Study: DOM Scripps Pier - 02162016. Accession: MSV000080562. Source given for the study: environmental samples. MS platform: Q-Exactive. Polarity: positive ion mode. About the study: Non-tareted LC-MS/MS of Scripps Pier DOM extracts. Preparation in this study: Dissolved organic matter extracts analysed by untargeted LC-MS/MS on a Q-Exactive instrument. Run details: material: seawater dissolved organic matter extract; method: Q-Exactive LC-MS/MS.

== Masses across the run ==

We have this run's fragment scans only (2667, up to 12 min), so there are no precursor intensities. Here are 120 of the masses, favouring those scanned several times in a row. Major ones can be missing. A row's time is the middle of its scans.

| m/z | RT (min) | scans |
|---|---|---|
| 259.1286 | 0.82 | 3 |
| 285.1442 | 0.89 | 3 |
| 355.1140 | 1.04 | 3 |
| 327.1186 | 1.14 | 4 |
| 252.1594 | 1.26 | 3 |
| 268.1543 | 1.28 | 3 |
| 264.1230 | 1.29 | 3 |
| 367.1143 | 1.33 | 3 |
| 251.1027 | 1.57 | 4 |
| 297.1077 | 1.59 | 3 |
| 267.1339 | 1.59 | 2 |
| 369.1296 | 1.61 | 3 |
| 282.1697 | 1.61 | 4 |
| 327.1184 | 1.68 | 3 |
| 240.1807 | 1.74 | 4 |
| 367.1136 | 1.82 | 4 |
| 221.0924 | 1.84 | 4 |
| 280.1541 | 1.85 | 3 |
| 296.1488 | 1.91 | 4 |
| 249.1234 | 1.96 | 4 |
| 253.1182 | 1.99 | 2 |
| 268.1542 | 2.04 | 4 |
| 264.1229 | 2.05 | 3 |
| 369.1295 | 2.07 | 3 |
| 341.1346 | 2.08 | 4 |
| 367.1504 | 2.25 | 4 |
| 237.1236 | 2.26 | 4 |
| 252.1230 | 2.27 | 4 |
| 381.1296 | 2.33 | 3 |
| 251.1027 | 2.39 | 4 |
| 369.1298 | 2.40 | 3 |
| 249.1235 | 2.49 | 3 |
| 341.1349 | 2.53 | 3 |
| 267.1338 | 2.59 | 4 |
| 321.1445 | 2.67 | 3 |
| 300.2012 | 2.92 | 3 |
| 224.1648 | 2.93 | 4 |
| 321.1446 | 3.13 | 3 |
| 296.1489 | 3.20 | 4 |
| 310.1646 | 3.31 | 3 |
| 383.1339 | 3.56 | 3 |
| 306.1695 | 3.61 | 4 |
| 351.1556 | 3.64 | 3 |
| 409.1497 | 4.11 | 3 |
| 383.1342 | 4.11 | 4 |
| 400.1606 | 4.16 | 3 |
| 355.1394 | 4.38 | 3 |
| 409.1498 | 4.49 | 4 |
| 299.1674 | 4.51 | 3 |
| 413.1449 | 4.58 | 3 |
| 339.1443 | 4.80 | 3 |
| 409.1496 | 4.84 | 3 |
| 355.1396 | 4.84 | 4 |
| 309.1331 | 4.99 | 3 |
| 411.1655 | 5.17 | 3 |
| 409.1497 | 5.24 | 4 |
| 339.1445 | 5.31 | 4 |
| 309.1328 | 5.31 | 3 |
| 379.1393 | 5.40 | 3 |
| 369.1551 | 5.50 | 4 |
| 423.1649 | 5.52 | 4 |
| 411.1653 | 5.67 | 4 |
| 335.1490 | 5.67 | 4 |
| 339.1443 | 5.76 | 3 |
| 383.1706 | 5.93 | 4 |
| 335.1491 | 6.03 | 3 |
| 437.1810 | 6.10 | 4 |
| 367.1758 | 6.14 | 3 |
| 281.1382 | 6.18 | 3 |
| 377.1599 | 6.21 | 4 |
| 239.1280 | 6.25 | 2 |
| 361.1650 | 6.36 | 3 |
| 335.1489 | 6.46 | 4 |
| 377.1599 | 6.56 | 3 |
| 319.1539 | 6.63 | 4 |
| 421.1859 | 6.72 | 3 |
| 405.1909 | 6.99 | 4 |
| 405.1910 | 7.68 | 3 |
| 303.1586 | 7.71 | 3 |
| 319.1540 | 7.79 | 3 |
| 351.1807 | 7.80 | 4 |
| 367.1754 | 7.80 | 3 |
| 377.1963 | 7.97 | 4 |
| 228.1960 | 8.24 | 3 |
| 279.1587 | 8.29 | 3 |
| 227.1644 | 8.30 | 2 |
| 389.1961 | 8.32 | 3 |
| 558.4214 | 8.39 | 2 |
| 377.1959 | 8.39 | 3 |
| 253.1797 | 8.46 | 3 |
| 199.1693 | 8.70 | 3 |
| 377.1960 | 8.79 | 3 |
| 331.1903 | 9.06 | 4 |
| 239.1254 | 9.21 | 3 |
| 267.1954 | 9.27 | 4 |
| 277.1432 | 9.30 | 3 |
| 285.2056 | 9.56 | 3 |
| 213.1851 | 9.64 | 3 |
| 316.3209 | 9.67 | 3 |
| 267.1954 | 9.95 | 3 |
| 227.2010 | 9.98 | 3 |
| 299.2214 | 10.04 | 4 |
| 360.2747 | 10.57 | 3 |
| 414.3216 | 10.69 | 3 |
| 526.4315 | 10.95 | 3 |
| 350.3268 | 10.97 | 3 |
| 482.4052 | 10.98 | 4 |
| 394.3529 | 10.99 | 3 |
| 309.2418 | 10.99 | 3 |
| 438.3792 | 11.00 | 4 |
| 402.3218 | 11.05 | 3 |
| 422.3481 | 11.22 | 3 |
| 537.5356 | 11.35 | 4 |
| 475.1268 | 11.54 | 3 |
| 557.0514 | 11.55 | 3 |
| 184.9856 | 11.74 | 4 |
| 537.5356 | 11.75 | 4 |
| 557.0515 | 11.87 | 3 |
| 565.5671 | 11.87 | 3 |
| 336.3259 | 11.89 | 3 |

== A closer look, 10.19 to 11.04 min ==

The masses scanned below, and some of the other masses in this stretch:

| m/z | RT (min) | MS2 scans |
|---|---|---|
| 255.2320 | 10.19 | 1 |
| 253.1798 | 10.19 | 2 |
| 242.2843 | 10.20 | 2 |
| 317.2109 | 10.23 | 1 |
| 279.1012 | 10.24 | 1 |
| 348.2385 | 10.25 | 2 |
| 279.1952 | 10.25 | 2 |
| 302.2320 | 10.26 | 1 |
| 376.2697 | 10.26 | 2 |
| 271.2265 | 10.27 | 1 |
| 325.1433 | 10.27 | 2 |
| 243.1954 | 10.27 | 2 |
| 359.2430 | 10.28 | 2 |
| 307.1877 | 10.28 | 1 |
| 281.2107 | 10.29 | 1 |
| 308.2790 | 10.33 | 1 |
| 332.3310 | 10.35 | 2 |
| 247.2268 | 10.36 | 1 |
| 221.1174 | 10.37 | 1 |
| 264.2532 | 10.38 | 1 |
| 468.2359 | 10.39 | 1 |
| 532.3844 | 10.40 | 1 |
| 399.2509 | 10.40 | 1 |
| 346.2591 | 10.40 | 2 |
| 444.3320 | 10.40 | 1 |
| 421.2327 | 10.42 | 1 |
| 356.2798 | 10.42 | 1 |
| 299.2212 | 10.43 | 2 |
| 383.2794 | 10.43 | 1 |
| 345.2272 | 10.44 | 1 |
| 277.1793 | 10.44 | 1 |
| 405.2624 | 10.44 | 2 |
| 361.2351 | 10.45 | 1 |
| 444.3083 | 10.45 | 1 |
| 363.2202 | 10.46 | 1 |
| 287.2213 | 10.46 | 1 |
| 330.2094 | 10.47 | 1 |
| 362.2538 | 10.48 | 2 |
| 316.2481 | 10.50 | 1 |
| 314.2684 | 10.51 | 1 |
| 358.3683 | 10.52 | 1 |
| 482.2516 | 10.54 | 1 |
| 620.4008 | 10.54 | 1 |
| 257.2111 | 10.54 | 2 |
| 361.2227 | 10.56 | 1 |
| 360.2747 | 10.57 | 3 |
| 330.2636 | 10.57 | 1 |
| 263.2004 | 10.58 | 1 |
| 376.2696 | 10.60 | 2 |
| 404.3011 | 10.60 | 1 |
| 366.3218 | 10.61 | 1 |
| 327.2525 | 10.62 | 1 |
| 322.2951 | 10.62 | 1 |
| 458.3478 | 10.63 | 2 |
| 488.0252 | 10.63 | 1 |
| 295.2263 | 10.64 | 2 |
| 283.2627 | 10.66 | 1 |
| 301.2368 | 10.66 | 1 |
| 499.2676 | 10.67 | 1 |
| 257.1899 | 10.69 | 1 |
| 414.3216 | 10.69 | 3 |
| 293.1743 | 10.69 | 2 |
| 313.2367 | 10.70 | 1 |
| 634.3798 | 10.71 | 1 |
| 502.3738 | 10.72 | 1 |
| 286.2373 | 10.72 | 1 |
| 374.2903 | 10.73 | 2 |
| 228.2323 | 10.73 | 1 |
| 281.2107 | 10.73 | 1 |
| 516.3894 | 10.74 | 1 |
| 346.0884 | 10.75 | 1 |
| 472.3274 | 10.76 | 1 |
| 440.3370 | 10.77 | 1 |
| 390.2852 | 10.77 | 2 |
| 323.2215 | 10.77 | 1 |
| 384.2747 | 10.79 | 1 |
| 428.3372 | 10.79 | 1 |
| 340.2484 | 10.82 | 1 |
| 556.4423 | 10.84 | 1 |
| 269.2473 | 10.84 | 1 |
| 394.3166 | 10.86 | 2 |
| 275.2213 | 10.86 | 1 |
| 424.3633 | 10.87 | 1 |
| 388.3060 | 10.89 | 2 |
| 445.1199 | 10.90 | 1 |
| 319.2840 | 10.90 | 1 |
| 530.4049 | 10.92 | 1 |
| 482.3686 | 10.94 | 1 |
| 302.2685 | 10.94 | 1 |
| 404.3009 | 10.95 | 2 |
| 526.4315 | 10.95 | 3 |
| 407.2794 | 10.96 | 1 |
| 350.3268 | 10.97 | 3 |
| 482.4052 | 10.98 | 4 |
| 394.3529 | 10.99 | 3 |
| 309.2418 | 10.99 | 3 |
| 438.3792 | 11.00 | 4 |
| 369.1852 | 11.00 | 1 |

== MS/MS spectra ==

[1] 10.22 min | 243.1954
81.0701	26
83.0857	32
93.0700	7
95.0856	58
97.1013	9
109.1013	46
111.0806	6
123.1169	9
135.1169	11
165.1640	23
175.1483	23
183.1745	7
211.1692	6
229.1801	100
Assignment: Assigned ions: 229.1801 C13H25O3+, 109.1013 C8H13+, 95.0856 C7H11+, 83.0857 C6H11+. Ion C14H27O3+, likely [M+H]+ of C14H26O3; structure open.
Structure candidates for C14H26O3 [M+H]+, most likely first: methyl 11-oxotridecanoate, CCC(=O)CCCCCCCCCC(=O)OC (0.14); something else (0.86)

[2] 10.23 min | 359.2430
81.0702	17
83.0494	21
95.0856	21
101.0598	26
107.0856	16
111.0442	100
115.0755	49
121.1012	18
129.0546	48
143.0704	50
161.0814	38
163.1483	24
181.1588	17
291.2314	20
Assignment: Fragment formulas: 161.0814 C7H13O4+, 143.0704 C7H11O3+, 129.0546 C6H9O3+, 115.0755 C6H11O2+, 111.0442 C6H7O2+, 101.0598 C5H9O2+. Ion C19H35O6+, likely [M+H]+ of C19H34O6; structure open.

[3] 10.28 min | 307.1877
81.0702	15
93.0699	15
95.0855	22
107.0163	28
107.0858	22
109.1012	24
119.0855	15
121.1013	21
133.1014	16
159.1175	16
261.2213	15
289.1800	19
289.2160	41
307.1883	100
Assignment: Assigned ions: 109.1012 C8H13+, 95.0855 C7H11+. Ion C16H28NaO4+, likely [M+Na]+ of C16H28O4; structure open.

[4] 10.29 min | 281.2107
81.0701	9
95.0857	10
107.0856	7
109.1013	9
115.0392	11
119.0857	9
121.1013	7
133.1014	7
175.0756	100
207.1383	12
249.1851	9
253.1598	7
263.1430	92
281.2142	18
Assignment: Assigned product ions: 207.1383 C13H19O2+, 115.0392 C5H7O3+. Ion formula probably C17H29O3+. Some main peaks are unassigned, so the spectrum may be mixed.

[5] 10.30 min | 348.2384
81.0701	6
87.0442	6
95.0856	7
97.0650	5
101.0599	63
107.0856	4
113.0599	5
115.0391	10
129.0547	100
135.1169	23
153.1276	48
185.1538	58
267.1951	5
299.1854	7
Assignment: Tentatively 6-(5-hexoxy-5-oxopentanoyl)oxyhexanoic acid, CCCCCCOC(=O)CCCC(=O)OCCCCCC(=O)O or a related isomer (C17H30O6, [M+NH4]+).

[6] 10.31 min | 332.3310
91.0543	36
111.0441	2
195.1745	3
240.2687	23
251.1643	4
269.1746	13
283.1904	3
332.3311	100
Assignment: Assigned ions: 240.2687 C16H34N+, 91.0543 C7H7+. Likely Benzyl-dimethyl-tetradecylammonium, CCCCCCCCCCCCCC[N+](C)(C)Cc1ccccc1 or a close isomer (C23H42N, [M]+).
Structure candidates for C23H42N [M]+, most likely first: Benzyl-dimethyl-tetradecylammonium, CCCCCCCCCCCCCC[N+](C)(C)Cc1ccccc1 (0.18); something else (0.82)

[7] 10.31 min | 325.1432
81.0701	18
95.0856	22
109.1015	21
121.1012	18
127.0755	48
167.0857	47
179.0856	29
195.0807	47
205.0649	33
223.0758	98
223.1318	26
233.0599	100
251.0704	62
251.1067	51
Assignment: Neutral losses: C6H10O4 to 179.0856. Assigned ions: 251.1067 C17H15O2+, 251.0704 C16H11O3+, 223.0758 C15H11O2+, 195.0807 C14H11O+, 167.0857 C13H11+, 127.0755 C7H11O2+. Ion C20H21O4+, likely [M+H]+ of C20H20O4; structure open.

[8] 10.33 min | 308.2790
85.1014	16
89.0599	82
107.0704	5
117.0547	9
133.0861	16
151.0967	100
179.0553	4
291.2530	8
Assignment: Tentatively 2-[2-(2-decoxyethoxy)ethoxy]ethanol, CCCCCCCCCCOCCOCCOCCO or a related isomer (C16H34O4, [M+NH4]+).

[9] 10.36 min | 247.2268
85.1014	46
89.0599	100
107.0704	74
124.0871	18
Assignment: Fragment formulas: 107.0704 C4H11O3+, 85.1014 C6H13+. Tentatively 2-(2-decoxyethoxy)ethanol, CCCCCCCCCCOCCOCCO or a related isomer (C14H30O3, [M+H]+).

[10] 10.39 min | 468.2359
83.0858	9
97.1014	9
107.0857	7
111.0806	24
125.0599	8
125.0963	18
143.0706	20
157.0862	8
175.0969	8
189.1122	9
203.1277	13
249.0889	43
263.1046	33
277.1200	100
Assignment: Fragment formulas: 277.1200 C13H22ClO4+, 263.1046 C12H20ClO4+, 249.0889 C11H18ClO4+, 143.0706 C7H11O3+, 125.0963 C8H13O+, 111.0806 C7H11O+. Ion C21H39ClNO8+, likely [M+NH4]+ of C21H35ClO8; structure open.

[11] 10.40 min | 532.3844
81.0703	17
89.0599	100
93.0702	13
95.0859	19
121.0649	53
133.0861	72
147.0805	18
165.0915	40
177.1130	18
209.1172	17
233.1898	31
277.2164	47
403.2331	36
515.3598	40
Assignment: Fragments: 277.2164 C18H29O2+, 121.0649 C8H9O+. Tentatively CC(C)(C)CC(C)(C)c1ccc(OCCOCCOCCOCCOCCOCCOCCO)cc1 (C28H50O8, [M+NH4]+). Likely class: Benzene and substituted derivatives.
Structure candidates for C28H50O8 [M+NH4]+, most likely first: CC(C)(C)CC(C)(C)c1ccc(OCCOCCOCCOCCOCCOCCOCCO)cc1 (0.70); something else (0.30)

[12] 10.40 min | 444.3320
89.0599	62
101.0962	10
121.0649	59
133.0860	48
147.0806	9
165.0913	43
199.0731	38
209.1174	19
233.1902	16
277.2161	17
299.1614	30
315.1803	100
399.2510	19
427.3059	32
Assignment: Neutral losses: NH3 to 427.3059. Assigned product ions: 427.3059 C24H43O6+, 315.1803 C16H27O6+, 233.1902 C16H25O+, 209.1174 C12H17O3+, 165.0913 C10H13O2+, 121.0649 C8H9O+. Tentatively CC(C)(C)CC(C)(C)c1ccc(OCCOCCOCCOCCOCCO)cc1 or a related isomer (C24H42O6, [M+NH4]+).
Structure candidates for C24H42O6 [M+NH4]+, most likely first: CC(C)(C)CC(C)(C)c1ccc(OCCOCCOCCOCCOCCO)cc1 (0.35); something else (0.65)

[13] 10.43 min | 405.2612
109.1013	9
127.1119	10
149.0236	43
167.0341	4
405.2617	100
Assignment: Ion C22H38NaO5+, likely [M+Na]+ of C22H38O5; structure open. Another ion of the same compound would help confirm this.

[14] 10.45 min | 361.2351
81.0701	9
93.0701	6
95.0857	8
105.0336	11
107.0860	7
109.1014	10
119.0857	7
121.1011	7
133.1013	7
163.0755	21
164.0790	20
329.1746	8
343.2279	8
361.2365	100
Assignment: Ion C20H34NaO4+, likely [M+Na]+ of C20H34O4; structure open. A better scan would help confirm this.

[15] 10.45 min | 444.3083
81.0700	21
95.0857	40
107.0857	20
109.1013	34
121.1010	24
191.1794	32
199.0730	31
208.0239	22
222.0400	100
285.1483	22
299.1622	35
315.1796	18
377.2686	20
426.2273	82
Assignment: Ion formula probably C20H47NO7P+. A better scan would help confirm this.

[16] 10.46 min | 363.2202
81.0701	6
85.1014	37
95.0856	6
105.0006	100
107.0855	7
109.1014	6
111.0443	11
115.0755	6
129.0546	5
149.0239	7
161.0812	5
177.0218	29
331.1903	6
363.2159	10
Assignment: Assigned ions: 177.0218 C6H9O4S+, 111.0443 C6H7O2+, 105.0006 C3H5O2S+, 85.1014 C6H13+. Ion C18H35O5S+, likely [M+H]+ of C18H34O5S; structure open.

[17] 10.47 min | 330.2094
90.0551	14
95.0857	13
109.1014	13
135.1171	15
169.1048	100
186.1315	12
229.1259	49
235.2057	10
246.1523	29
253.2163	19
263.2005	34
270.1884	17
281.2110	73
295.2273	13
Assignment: Neutral losses: C2H4O2 to 270.1884. Peaks explained: 281.2110 C17H29O3+, 169.1048 C10H17S+. Ion C17H32NO3S+, likely [M+H]+ of C17H31NO3S; structure open.

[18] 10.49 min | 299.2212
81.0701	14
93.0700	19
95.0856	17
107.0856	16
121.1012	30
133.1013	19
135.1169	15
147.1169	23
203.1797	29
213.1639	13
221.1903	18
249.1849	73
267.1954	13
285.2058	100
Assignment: Neutral losses: CH4O to 267.1954. Fragments: 285.2058 C16H29O4+, 249.1849 C16H25O2+, 121.1012 C9H13+. Tentatively the lipid FA 16:2;O2 methyl ester (C17H30O4, [M+H]+).

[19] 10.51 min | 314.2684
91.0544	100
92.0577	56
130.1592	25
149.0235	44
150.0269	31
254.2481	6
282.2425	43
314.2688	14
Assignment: Neutral losses: CH4O to 282.2425. Ion C18H36NO3+, likely [M+H]+ of C18H35NO3; structure open. A better scan would help confirm this.

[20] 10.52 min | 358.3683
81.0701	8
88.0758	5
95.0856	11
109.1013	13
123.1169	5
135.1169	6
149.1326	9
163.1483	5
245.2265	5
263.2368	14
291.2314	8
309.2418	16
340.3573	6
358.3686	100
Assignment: Neutral losses: H2O to 340.3573. Ion formula probably C22H48NO2+. This spectrum alone may not be enough to confirm it.

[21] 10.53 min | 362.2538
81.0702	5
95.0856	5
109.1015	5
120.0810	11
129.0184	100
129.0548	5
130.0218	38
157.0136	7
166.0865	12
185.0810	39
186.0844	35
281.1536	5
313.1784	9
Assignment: Ion C18H36NO6+, likely [M+NH4]+ of C18H32O6; structure open. A better scan would help confirm this.

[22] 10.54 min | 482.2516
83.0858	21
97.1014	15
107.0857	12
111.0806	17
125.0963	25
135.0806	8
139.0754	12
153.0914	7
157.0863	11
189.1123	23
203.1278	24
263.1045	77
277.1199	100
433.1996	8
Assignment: Assigned product ions: 277.1199 C13H22ClO4+, 263.1045 C12H20ClO4+, 203.1278 C10H19O4+, 125.0963 C8H13O+. Ion formula probably C22H41ClNO8+.

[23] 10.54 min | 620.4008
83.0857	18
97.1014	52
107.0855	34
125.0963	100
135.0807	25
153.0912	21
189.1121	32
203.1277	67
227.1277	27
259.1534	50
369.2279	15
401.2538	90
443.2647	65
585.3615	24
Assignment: Ranked ion formulas (unconfirmed): C31H58NO11+ 0.66. Top candidate: [M+NH4]+ of C31H54O11. Assuming C31H58NO11+: fragment formulas: 401.2538 C21H37O7+, 203.1277 C10H19O4+, 125.0963 C8H13O+. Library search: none.

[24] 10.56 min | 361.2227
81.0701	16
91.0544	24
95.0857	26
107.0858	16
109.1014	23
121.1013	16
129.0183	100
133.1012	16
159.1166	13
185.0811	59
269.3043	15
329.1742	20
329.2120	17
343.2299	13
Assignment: Likely Tributyl citrate, CCCCOC(=O)CC(O)(CC(=O)OCCCC)C(=O)OCCCC or a close isomer (C18H32O7, [M+H]+). Likely class: Carboxylic acids and derivatives. A better scan would help confirm this.
Structure candidates for C18H32O7 [M+H]+, most likely first: Tributyl citrate, CCCCOC(=O)CC(O)(CC(=O)OCCCC)C(=O)OCCCC (0.24); tris(2-methylpropyl) 2-hydroxypropane-1,2,3-tricarboxylate, CC(C)COC(=O)CC(O)(CC(=O)OCC(C)C)C(=O)OCC(C)C (0.03); something else (0.73)

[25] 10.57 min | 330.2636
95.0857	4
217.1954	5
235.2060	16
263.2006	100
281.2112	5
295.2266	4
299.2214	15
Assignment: Assigned product ions: 299.2214 C17H31O4+, 263.2006 C17H27O2+, 235.2060 C16H27O+, 217.1954 C16H25+. Composition C18H36NO4+; not identified further.

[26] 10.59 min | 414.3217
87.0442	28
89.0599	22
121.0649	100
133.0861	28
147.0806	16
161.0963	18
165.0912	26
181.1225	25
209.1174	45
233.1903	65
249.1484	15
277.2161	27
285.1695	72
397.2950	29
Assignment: Assigned ions: 285.1695 C15H25O5+, 121.0649 C8H9O+. Ion C23H44NO5+, likely [M+NH4]+ of C23H40O5; structure open.

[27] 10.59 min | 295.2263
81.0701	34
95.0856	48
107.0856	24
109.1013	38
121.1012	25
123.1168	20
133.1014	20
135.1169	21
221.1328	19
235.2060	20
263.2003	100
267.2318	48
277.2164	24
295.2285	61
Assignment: Assigned ions: 267.2318 C17H31O2+, 263.2003 C17H27O2+. Composition C18H31O3+; not identified further.

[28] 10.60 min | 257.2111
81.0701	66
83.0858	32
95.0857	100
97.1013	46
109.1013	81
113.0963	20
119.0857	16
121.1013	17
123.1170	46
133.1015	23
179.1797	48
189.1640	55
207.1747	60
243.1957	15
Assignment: Fragments: 109.1013 C8H13+, 95.0857 C7H11+. Composition C15H29O3+; not identified further.

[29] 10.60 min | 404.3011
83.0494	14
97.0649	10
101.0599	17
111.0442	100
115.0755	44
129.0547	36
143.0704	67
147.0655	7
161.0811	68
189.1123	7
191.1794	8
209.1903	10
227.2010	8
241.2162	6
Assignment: Assigned product ions: 161.0811 C7H13O4+, 111.0442 C6H7O2+. Ion C21H42NO6+, likely [M+NH4]+ of C21H38O6; structure open.

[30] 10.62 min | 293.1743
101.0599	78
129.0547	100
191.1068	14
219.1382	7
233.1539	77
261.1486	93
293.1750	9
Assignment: Assigned product ions: 261.1486 C16H21O3+, 129.0547 C6H9O3+. Ion C17H25O4+, likely [M+H]+ of C17H24O4; structure open.
Structure candidates for C17H24O4 [M+H]+, most likely first: COC(=O)CCCC(=O)c1cc(C(C)C)c(OC)cc1C (0.11); methyl 5-(4-ethoxy-2,3,6-trimethylphenyl)-5-oxopentanoate, CCOc1cc(C)c(C(=O)CCCC(=O)OC)c(C)c1C (0.06); something else (0.83)

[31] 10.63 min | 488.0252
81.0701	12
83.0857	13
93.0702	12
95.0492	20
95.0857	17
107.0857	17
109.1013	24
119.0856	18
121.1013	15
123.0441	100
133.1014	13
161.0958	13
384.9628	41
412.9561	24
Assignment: By mass alone: 123.0441 C7H7O2+, 119.0856 C9H11+, 109.1013 C8H13+, 107.0857 C8H11+, 95.0492 C6H7O+. No formula scored well. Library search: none.

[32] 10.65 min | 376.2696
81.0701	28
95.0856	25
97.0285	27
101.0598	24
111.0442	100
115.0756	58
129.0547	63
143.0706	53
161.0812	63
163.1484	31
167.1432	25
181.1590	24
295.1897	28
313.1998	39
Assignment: Ion C19H38NO6+, likely [M+NH4]+ of C19H34O6; structure open. Likely class: Fatty Acyls.

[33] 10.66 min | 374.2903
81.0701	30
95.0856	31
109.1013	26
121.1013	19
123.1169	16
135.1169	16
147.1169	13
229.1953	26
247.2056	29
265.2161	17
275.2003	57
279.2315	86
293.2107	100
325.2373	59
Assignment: Assigned ions: 325.2373 C19H33O4+, 293.2107 C18H29O3+, 279.2315 C18H31O2+. Composition C20H40NO5+; not identified further.

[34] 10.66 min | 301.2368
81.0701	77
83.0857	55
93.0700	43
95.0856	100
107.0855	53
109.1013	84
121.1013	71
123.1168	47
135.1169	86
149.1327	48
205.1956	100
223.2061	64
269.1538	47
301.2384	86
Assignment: Assigned ions: 205.1956 C15H25+, 135.1169 C10H15+, 109.1013 C8H13+, 95.0856 C7H11+. Ion C17H33O4+, likely [M+H]+ of C17H32O4; structure open.

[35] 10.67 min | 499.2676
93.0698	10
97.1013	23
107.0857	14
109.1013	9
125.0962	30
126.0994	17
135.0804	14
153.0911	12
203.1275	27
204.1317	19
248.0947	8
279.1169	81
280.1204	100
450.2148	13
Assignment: By mass alone: 135.0804 C9H11O+, 125.0962 C8H13O+, 107.0857 C8H11+, 97.1013 C7H13+, 93.0698 C7H9+. No formula scored well. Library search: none.

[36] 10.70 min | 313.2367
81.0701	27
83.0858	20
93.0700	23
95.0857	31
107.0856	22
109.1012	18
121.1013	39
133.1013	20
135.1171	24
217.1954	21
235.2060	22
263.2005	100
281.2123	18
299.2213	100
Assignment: Assigned product ions: 299.2213 C17H31O4+, 263.2005 C17H27O2+, 121.1013 C9H13+, 95.0857 C7H11+. Ion C18H33O4+, likely [M+H]+ of C18H32O4; structure open.

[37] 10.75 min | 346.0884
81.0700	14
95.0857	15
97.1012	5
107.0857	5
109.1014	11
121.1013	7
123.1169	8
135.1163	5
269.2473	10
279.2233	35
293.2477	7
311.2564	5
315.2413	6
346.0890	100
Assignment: By mass alone: 123.1169 C9H15+, 121.1013 C9H13+, 109.1014 C8H13+, 95.0857 C7H11+, 81.0700 C6H9+. No formula scored well. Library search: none.

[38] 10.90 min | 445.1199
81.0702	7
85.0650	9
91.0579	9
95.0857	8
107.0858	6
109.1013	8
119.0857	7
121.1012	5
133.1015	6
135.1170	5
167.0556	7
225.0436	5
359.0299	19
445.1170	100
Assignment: By mass alone: 119.0857 C9H11+, 109.1013 C8H13+, 95.0857 C7H11+, 85.0650 C5H9O+, 81.0702 C6H9+. No formula scored well. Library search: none.

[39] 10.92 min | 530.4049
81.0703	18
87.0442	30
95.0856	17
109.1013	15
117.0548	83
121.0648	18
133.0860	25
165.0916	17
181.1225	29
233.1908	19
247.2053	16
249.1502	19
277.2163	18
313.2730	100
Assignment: Peaks explained: 313.2730 C19H37O3+, 277.2163 C18H29O2+, 233.1908 C16H25O+, 181.1225 C11H17O2+, 117.0548 C5H9O3+, 87.0442 C4H7O2+. Ion C29H56NO7+, likely [M+NH4]+ of C29H52O7; structure open.

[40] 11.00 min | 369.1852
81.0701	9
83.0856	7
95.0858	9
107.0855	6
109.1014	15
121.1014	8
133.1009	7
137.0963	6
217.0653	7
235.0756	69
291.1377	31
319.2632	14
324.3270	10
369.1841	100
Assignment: Neutral losses: C6H6 to 291.1377. Assigned product ions: 291.1377 C20H19O2+, 235.0756 C16H11O2+. Ion C26H25O2+, likely [M+H]+ of C26H24O2; structure open.

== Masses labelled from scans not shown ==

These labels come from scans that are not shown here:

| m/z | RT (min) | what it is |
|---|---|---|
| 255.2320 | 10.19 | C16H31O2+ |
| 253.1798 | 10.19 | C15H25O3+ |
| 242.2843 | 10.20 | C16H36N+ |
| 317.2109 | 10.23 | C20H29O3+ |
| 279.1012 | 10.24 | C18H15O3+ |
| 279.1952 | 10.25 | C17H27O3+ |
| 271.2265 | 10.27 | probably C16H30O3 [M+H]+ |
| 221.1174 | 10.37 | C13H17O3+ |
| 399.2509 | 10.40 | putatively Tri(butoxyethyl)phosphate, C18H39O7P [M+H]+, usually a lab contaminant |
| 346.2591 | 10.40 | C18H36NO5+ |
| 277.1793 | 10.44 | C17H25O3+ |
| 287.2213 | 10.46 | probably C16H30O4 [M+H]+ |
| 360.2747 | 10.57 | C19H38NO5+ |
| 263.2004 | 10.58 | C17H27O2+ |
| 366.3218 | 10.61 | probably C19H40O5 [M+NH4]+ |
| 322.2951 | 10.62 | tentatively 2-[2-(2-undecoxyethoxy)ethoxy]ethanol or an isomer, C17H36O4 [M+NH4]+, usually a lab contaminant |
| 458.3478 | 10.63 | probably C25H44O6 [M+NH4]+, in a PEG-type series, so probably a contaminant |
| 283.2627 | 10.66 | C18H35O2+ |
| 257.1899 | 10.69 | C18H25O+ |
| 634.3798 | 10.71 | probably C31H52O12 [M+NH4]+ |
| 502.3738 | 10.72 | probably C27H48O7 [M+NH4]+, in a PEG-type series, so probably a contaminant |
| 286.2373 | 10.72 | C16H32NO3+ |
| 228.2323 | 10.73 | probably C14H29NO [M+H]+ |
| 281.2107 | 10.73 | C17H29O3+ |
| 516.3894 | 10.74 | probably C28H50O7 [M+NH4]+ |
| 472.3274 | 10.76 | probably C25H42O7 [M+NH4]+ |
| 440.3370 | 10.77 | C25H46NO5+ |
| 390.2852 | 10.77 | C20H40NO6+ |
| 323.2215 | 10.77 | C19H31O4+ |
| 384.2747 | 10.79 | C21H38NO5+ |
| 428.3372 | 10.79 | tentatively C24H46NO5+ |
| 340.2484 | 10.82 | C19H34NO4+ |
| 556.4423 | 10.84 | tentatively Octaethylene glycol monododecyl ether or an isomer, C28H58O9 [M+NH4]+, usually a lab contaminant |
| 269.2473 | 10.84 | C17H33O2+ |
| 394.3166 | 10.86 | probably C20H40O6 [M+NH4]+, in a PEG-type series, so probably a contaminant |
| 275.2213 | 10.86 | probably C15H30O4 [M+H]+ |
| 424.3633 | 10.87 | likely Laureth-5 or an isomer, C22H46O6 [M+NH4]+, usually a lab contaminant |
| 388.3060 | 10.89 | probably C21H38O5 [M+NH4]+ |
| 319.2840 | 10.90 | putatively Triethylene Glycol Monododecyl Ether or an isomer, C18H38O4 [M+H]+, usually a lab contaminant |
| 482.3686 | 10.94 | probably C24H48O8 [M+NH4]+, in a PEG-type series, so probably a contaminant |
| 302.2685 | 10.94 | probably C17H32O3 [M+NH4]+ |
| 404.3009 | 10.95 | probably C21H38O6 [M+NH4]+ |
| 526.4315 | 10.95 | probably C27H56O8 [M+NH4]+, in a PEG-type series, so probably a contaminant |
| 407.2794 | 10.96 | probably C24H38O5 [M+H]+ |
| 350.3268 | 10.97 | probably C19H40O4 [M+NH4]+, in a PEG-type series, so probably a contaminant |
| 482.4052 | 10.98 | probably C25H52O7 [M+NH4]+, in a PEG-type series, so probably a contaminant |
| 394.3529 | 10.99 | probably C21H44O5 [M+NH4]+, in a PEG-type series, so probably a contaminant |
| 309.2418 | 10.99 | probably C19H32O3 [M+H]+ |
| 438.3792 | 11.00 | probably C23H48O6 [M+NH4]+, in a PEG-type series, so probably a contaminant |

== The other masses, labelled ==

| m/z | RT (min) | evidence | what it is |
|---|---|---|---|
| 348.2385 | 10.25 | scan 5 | tentatively 6-(5-hexoxy-5-oxopentanoyl)oxyhexanoic acid or an isomer, C17H30O6 [M+NH4]+, usually a lab contaminant |
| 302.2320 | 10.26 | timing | probably [M+NH4]+ of the molecule that gives 307.1877 (C16H28O4) |
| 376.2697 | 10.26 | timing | probably [M+NH4]+ of the molecule that gives 359.2430 (C19H34O6) |
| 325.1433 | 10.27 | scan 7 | probably C20H20O4 [M+H]+ |
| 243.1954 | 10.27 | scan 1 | probably C14H26O3 [M+H]+ |
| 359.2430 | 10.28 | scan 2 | probably C19H34O6 [M+H]+ |
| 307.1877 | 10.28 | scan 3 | probably C16H28O4 [M+Na]+ |
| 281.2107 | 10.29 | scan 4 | tentatively C17H29O3+ (the spectrum may be mixed) |
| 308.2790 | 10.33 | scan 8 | tentatively 2-[2-(2-decoxyethoxy)ethoxy]ethanol or an isomer, C16H34O4 [M+NH4]+, usually a lab contaminant |
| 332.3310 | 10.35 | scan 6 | likely Benzyl-dimethyl-tetradecylammonium or an isomer, C23H42N [M]+, usually a lab contaminant |
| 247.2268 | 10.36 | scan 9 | tentatively 2-(2-decoxyethoxy)ethanol or an isomer, C14H30O3 [M+H]+, usually a lab contaminant |
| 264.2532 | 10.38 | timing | probably [M+NH4]+ of the molecule that gives 247.2268 (tentatively 2-(2-decoxyethoxy)ethanol or an isomer), usually a lab contaminant |
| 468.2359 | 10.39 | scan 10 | probably C21H35ClO8 [M+NH4]+ |
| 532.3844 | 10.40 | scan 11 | tentatively CC(C)(C)CC(C)(C)c1ccc(OCCOCCOCCOCCOCCOCCOCCO)cc1, C28H50O8 [M+NH4]+, usually a lab contaminant |
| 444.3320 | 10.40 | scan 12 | tentatively CC(C)(C)CC(C)(C)c1ccc(OCCOCCOCCOCCOCCO)cc1 or an isomer, C24H42O6 [M+NH4]+, usually a lab contaminant |
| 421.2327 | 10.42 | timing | probably [M+Na]+ of the molecule that gives 399.2509 (putatively Tri(butoxyethyl)phosphate), usually a lab contaminant |
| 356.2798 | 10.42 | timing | probably [M+NH4]+ of the molecule that gives 361.2351 (C20H34O4) |
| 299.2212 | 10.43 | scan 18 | tentatively FA 16:2;O2 methyl ester, C17H30O4 [M+H]+ |
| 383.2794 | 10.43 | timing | probably [M+H]+ of the molecule that gives 405.2624 (C22H38O5) |
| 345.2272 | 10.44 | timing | probably [M+H]+ of the molecule that gives 362.2538 (C18H32O6) |
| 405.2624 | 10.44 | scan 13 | probably C22H38O5 [M+Na]+ |
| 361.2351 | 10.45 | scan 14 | probably C20H34O4 [M+Na]+ |
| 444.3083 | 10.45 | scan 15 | tentatively C20H47NO7P+ |
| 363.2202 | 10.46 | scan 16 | probably C18H34O5S [M+H]+ |
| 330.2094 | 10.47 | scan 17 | probably C17H31NO3S [M+H]+ |
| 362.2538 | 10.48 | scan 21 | probably C18H32O6 [M+NH4]+ |
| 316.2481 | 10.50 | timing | probably [M+NH4]+ of the molecule that gives 299.2212 (tentatively FA 16:2;O2 methyl ester) |
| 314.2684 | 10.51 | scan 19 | probably C18H35NO3 [M+H]+ |
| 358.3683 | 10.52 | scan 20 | tentatively C22H48NO2+ |
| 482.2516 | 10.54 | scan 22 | tentatively C22H41ClNO8+ |
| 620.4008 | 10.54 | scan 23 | unlabelled |
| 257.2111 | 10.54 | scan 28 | C15H29O3+ |
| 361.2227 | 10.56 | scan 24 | likely Tributyl citrate or an isomer, C18H32O7 [M+H]+, usually a lab contaminant |
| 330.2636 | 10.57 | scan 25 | C18H36NO4+ |
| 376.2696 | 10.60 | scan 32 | probably C19H34O6 [M+NH4]+ |
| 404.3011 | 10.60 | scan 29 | probably C21H38O6 [M+NH4]+ |
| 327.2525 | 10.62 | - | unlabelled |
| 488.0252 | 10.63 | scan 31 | unlabelled |
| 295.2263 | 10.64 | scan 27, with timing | probably [M+H-H2O]+ of the molecule that gives 313.2367 (C18H32O4) |
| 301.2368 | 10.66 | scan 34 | probably C17H32O4 [M+H]+ |
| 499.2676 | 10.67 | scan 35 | unlabelled |
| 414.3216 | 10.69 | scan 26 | probably C23H40O5 [M+NH4]+, in a PEG-type series, so probably a contaminant |
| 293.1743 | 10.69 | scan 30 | probably C17H24O4 [M+H]+ |
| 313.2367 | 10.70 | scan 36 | probably C18H32O4 [M+H]+ |
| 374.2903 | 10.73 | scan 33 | C20H40NO5+ |
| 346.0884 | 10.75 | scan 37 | unlabelled |
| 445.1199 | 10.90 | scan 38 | unlabelled |
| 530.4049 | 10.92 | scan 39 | probably C29H52O7 [M+NH4]+ |
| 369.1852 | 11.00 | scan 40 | probably C26H24O2 [M+H]+ |

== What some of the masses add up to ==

- At 10.28 min, 2 masses probably come from one molecule, C19H34O6: 359.2430 [M+H]+ and 376.2697 [M+NH4]+.
- At 10.28 min, 2 masses probably come from one molecule, C16H28O4: 307.1877 [M+Na]+ and 302.2320 [M+NH4]+.
- At 10.36 min, 2 masses probably come from one molecule, tentatively 2-(2-decoxyethoxy)ethanol or an isomer (C14H30O3), usually a lab contaminant: 247.2268 [M+H]+ and 264.2532 [M+NH4]+.
- At 10.40 min, 2 masses probably come from one molecule, putatively Tri(butoxyethyl)phosphate (C18H39O7P), usually a lab contaminant: 399.2509 [M+H]+ and 421.2327 [M+Na]+.
- At 10.43 min, 2 masses probably come from one molecule, tentatively FA 16:2;O2 methyl ester (C17H30O4): 299.2212 [M+H]+ and 316.2481 [M+NH4]+.
- At 10.44 min, 2 masses probably come from one molecule, C22H38O5: 405.2624 [M+Na]+ and 383.2794 [M+H]+.
- At 10.45 min, 2 masses probably come from one molecule, C20H34O4: 361.2351 [M+Na]+ and 356.2798 [M+NH4]+.
- At 10.48 min, 2 masses probably come from one molecule, C18H32O6: 362.2538 [M+NH4]+ and 345.2272 [M+H]+.
- At 10.70 min, 2 masses probably come from one molecule, C18H32O4: 313.2367 [M+H]+ and 295.2263 [M+H-H2O]+.